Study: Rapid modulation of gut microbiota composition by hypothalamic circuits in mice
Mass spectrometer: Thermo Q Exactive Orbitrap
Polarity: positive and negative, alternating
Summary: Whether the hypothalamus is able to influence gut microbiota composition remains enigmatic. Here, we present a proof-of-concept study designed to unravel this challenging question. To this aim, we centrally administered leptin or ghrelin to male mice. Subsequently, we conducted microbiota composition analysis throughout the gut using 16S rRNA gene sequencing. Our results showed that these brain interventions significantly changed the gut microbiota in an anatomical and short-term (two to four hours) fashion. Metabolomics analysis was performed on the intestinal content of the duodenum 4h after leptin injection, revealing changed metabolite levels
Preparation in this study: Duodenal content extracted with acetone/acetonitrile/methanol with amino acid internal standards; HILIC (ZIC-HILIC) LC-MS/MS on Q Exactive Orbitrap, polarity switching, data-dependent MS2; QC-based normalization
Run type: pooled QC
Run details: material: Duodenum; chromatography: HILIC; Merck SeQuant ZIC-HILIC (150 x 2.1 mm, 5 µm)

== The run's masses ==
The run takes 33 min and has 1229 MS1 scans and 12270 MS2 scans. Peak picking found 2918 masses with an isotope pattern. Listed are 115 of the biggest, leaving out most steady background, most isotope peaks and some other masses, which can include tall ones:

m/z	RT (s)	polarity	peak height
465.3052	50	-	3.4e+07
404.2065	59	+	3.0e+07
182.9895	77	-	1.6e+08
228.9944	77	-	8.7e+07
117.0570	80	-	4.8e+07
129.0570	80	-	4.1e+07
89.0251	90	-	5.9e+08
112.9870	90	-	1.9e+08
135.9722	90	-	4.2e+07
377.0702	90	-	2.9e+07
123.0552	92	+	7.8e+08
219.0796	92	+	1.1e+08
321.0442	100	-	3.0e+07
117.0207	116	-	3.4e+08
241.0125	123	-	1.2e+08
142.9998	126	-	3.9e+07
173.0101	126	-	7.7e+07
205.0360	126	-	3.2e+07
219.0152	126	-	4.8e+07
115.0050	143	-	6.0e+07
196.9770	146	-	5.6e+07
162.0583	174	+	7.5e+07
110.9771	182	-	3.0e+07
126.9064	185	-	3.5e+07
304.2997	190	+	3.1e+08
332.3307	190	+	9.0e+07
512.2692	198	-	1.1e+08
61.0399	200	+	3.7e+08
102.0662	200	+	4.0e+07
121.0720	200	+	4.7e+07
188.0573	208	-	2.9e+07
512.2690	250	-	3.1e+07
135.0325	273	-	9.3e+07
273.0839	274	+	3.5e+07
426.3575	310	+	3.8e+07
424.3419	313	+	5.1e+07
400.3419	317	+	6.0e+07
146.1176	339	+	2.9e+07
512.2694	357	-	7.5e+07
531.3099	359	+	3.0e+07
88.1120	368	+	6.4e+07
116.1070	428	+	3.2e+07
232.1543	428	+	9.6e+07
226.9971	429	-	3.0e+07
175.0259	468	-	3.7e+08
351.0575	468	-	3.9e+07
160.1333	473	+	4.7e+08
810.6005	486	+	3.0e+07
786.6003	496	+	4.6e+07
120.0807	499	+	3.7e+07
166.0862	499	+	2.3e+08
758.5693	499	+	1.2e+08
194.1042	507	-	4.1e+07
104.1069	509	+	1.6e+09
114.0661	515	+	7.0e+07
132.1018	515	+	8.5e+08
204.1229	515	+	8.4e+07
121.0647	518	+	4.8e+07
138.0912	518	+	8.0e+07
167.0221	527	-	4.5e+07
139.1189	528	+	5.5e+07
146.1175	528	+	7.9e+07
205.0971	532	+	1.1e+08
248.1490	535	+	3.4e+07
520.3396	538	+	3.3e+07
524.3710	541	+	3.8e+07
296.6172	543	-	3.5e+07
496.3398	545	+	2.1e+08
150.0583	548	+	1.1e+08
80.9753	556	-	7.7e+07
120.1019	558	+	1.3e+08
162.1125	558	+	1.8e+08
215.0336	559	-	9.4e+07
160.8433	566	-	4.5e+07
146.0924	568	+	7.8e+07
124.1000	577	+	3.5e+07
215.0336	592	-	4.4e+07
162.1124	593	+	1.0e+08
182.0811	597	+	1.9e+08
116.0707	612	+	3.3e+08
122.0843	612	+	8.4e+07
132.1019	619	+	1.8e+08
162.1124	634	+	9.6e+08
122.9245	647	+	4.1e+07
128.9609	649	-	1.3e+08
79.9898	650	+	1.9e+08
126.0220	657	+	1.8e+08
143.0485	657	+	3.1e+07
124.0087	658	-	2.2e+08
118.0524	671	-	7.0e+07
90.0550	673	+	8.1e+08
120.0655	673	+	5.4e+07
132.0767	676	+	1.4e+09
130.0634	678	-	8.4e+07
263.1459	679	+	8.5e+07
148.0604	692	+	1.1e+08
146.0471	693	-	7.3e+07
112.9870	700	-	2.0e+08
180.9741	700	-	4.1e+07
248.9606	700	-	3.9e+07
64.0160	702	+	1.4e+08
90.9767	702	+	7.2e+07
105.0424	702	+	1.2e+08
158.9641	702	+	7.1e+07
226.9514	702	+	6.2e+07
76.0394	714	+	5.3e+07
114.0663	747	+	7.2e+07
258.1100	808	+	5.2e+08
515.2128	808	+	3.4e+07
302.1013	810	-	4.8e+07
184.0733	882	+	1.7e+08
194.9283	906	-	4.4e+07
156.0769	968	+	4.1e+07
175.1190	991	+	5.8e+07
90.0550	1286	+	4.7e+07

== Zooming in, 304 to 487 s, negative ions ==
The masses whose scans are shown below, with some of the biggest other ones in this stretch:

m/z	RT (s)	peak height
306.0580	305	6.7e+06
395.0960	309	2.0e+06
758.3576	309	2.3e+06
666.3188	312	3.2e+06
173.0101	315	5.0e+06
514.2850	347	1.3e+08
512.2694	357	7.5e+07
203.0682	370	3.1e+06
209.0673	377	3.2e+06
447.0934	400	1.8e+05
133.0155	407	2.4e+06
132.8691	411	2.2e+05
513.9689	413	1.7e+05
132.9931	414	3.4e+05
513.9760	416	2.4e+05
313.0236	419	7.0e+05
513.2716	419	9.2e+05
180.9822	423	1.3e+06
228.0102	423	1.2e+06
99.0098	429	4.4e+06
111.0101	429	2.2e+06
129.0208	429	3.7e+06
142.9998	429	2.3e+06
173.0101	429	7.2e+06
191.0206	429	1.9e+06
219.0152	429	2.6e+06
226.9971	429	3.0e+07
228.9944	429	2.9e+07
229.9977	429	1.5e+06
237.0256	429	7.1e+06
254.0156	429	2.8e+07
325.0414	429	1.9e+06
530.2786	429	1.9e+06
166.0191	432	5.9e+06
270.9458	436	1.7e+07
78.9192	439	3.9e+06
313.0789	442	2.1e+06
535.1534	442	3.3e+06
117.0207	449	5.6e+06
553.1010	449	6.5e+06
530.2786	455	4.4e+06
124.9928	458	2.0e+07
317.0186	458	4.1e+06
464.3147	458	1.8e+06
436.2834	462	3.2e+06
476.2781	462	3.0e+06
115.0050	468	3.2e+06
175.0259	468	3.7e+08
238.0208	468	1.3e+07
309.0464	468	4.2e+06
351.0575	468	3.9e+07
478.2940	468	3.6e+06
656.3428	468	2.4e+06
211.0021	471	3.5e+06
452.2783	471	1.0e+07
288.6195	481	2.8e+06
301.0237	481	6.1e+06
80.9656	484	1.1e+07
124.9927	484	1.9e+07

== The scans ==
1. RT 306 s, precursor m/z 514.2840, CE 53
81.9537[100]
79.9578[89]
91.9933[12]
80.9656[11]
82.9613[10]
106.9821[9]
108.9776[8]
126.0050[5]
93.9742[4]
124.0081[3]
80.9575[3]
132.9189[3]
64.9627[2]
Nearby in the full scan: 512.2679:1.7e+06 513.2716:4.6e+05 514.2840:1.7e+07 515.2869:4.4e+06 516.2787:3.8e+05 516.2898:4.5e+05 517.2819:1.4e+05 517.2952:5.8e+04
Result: Tentative composition C26H44NO7S-. Class: Steroids and steroid derivatives.
Fragment ions:
- 80.9656 = HO3S-
- 126.0050 = CH4NO6-

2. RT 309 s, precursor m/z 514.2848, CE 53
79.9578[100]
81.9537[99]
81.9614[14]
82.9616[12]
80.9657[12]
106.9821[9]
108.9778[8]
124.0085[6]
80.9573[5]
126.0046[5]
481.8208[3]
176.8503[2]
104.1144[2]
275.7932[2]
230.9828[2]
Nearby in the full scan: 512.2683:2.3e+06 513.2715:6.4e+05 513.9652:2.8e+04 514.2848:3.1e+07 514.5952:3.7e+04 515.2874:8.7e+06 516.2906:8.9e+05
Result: [M-H]- of C26H45NO7S; probably Taurocholic acid, CC(CCC(=O)NCCS(=O)(=O)O)C1CCC2C3C(O)CC4CC(O)CCC4(C)C3CC(O)C12C or a near isomer. Some main peaks are unassigned, so the spectrum may be mixed.

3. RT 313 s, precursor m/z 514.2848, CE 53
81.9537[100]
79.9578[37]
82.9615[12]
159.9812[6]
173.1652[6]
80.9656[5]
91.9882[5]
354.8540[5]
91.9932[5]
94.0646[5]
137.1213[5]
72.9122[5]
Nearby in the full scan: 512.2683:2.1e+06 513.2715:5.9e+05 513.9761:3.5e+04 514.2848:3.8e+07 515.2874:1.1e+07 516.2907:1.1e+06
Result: Tentative composition C26H44NO7S-. Some main peaks are unassigned, so the spectrum may be mixed.

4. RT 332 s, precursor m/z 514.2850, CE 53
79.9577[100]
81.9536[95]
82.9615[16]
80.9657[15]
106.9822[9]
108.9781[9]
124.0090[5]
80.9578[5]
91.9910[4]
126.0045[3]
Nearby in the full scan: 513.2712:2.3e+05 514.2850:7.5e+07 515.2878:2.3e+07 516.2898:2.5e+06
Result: C26H44NO7S-; most likely C26H45NO7S as [M-H]-. No structure assigned. Class: Steroids and steroid derivatives.
Possible structures for C26H45NO7S [M-H]- (probability):
- taurohyocholic acid, CC(CCC(=O)NCCS(=O)(=O)O)C1CCC2C3C(O)C(O)C4CC(O)CCC4(C)C3CCC12C: 7%
- Taurocholic acid, CC(CCC(=O)NCCS(=O)(=O)O)C1CCC2C3C(O)CC4CC(O)CCC4(C)C3CC(O)C12C: 6%
- CC(CCC(=O)NCCS(=O)(=O)O)C1CCC2C3(O)CCC4CC(O)CCC4(C)C3CC(O)C12C: 4%
- something else: 83%
Fragment ions:
- 80.9657 = HO3S-

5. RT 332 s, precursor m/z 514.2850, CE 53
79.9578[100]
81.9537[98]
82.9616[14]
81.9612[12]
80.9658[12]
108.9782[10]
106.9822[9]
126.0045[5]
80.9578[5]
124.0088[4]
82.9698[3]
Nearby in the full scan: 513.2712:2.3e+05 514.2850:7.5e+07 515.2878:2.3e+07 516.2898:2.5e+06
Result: [M-H]- of C26H45NO7S; probably Taurocholic acid, CC(CCC(=O)NCCS(=O)(=O)O)C1CCC2C3C(O)CC4CC(O)CCC4(C)C3CC(O)C12C or a near isomer. Some main peaks are unassigned, so the spectrum may be mixed.

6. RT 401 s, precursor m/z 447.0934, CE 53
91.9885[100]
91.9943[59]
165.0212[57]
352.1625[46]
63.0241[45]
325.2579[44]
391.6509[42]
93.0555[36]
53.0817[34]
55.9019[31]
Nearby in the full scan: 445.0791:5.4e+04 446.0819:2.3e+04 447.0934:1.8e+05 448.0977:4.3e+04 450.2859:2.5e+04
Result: The ion is C21H19O11-. A better scan would help confirm this. Some main peaks are unassigned, so the spectrum may be mixed.

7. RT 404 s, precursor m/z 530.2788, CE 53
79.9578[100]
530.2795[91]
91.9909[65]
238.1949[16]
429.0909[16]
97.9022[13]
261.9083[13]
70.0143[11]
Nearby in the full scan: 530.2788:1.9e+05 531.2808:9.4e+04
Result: C26H44NO8S-; most likely C26H45NO8S as [M-H]-. No structure assigned. A better scan would help confirm this.

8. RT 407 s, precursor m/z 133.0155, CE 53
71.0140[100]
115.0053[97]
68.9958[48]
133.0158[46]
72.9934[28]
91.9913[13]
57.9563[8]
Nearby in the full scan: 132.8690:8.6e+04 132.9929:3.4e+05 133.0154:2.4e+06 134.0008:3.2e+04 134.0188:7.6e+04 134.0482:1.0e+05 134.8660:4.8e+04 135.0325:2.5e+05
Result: Tentative composition C5HN4O-. A better scan would help confirm this.

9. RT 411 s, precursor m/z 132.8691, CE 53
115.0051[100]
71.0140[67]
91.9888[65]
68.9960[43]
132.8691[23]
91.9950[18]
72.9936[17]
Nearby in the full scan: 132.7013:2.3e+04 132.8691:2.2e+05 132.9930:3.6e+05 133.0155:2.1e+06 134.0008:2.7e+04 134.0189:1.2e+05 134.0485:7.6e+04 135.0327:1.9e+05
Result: Not annotated. The spectrum may be mixed.

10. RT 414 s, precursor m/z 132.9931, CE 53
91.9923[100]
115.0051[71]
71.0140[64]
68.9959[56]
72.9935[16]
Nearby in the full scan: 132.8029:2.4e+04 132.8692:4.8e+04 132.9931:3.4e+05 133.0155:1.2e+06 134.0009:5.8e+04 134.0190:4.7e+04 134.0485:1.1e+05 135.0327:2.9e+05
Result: By mass alone: 71.0140 C3H3O2-. The spectrum may be mixed.

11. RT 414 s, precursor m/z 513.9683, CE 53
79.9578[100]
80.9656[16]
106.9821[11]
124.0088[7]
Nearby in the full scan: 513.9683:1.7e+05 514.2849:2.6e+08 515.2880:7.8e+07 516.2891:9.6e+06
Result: Reads as inorganic or metal-containing ion. The spectrum may be mixed.

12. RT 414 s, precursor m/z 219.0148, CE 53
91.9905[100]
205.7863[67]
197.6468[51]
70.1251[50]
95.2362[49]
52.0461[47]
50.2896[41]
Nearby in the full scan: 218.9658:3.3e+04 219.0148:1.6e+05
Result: Tentative composition C7H7O8-. This ion alone may not settle the call. Some main peaks are unassigned, so the spectrum may be mixed.

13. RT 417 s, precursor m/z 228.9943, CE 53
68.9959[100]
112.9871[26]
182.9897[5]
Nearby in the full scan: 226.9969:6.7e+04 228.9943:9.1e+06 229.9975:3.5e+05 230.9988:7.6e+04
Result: Tentative composition C4H3F6O4-.
Fragment ions:
- 68.9959 = CF3- (C3H3F3O4 lost)
- 182.9897 = C3HF6O2- (CH2O2 lost)

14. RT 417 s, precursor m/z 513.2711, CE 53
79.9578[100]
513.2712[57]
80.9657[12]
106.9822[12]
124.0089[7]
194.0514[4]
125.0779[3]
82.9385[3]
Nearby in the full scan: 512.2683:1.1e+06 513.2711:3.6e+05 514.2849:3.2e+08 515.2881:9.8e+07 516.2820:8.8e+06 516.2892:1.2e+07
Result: Tentative composition C26H42NO7S-. The selected precursor is its M+1 isotope peak.

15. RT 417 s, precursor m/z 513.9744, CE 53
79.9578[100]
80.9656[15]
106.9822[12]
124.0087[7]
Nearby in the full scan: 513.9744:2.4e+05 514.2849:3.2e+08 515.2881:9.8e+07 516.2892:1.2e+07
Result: Reads as inorganic or metal-containing ion. The spectrum may be mixed.

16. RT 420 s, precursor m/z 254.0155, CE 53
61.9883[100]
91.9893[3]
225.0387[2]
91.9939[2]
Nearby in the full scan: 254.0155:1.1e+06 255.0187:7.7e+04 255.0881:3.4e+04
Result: Tentative formulas, best first: C7H12NO5S2-, score 0.10.

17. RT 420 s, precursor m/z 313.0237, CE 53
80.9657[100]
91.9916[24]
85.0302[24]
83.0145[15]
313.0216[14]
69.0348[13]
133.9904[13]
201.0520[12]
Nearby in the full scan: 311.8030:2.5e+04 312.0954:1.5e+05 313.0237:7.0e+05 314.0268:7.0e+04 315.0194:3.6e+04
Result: By mass alone: 69.0348 C4H5O-. Tentative formulas, best first: C9H13O10S-, score 0.11.

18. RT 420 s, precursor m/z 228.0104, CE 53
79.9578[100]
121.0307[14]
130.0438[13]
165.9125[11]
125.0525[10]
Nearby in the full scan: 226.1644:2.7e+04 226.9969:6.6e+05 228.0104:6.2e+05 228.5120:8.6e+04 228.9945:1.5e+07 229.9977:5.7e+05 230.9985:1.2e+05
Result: Reads as multiply charged ion. This ion alone may not settle the call.

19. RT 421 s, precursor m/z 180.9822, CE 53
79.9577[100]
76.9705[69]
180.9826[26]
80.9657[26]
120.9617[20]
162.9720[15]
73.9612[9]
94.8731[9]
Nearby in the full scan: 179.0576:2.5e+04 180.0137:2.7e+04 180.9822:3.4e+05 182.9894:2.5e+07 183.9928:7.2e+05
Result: Reads as inorganic or metal-containing ion.

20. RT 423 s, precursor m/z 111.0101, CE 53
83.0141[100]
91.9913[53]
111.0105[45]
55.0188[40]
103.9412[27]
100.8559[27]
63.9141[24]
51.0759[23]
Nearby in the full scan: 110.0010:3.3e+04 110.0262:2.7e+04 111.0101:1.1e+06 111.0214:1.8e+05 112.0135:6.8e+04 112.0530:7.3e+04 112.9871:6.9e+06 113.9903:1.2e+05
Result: By mass alone: 83.0141 C4H3O2-, 55.0188 C3H3O-.

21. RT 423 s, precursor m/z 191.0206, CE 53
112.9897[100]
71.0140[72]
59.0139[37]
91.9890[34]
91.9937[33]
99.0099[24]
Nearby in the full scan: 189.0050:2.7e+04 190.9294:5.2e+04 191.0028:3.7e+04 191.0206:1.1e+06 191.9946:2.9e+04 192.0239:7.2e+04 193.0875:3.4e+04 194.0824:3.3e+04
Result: By mass alone: 71.0140 C3H3O2-, 59.0139 C2H3O2-.

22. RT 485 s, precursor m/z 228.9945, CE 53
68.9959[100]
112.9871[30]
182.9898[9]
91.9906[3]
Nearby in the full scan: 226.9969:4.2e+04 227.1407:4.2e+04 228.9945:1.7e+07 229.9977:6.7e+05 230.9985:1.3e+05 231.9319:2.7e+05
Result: Tentative composition C4H3F6O4-.
Fragment ions:
- 68.9959 = CF3- (C3H3F3O4 lost)
- 182.9898 = C3HF6O2- (CH2O2 lost)

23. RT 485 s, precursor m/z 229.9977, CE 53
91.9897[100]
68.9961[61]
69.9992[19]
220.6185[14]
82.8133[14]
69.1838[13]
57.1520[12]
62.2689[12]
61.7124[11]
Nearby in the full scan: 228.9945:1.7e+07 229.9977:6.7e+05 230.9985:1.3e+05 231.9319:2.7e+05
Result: Tentative composition C4H3F6O4-. The selected precursor is its M+1 isotope peak.

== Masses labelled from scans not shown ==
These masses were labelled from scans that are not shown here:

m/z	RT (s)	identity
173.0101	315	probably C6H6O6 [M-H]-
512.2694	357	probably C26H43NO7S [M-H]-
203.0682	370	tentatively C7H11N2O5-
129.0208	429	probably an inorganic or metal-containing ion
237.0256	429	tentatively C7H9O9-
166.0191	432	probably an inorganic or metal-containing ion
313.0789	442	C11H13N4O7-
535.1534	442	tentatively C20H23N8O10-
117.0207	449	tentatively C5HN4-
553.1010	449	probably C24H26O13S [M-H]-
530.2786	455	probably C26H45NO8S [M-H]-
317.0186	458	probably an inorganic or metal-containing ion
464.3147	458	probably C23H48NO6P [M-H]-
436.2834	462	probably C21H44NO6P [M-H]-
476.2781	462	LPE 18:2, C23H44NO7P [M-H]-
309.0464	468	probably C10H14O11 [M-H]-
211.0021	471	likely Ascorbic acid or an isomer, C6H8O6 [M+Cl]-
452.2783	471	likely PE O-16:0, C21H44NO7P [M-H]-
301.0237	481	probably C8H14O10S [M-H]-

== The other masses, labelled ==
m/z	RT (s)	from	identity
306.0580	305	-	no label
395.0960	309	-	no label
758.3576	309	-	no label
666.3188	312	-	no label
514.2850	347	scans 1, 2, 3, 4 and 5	likely Taurocholic acid or an isomer, C26H45NO7S [M-H]- (the spectrum may be mixed)
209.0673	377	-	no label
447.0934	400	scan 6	probably C21H19O11- (the spectrum may be mixed)
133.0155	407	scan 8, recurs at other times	tentatively C5HN4O- (perhaps background, or a peak's tail)
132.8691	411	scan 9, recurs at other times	no label (perhaps background, or a peak's tail)
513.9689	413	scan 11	probably an inorganic or metal-containing ion
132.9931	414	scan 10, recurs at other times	no label (perhaps background, or a peak's tail)
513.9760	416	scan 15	probably an inorganic or metal-containing ion
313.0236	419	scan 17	no label
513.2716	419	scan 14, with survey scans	probably an isotope peak of 512.2684
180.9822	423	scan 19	probably an inorganic or metal-containing ion
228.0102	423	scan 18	probably a multiply charged ion
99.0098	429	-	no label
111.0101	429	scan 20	no label
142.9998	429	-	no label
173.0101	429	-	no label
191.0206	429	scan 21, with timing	probably [M-H]- of the molecule that gives 237.0256 (tentatively C6H8O7)
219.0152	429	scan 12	tentatively C7H7O8- (the spectrum may be mixed)
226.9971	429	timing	probably [M+Cl]- of the molecule that gives 237.0256 (tentatively C6H8O7)
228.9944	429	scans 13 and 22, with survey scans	probably an isotope peak of 226.9971, and not the ion that its scan alone suggests
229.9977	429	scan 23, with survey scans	probably an isotope peak of 226.9971
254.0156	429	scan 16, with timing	probably [M+NO3]- of the molecule that gives 237.0256 (tentatively C6H8O7)
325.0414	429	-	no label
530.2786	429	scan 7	probably C26H45NO8S [M-H]-
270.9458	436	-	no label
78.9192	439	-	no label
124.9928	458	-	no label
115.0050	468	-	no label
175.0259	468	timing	probably [M-H]- of the molecule that gives 211.0021 (likely Ascorbic acid or an isomer)
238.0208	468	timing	probably [M+NO3]- of the molecule that gives 211.0021 (likely Ascorbic acid or an isomer)
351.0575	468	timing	probably [2M-H]- of the molecule that gives 211.0021 (likely Ascorbic acid or an isomer)
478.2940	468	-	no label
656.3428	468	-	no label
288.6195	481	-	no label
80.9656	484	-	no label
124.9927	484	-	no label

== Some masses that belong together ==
- At 429 s, 4 masses probably come from one molecule, C6H8O7: 237.0256 [M+HCOO]-, 191.0206 [M-H]-, 226.9971 [M+Cl]- and 254.0156 [M+NO3]-.
- At 471 s, 4 masses probably come from one molecule, likely Ascorbic acid or an isomer (C6H8O6): 211.0021 [M+Cl]-, 175.0259 [M-H]-, 238.0208 [M+NO3]- and 351.0575 [2M-H]-.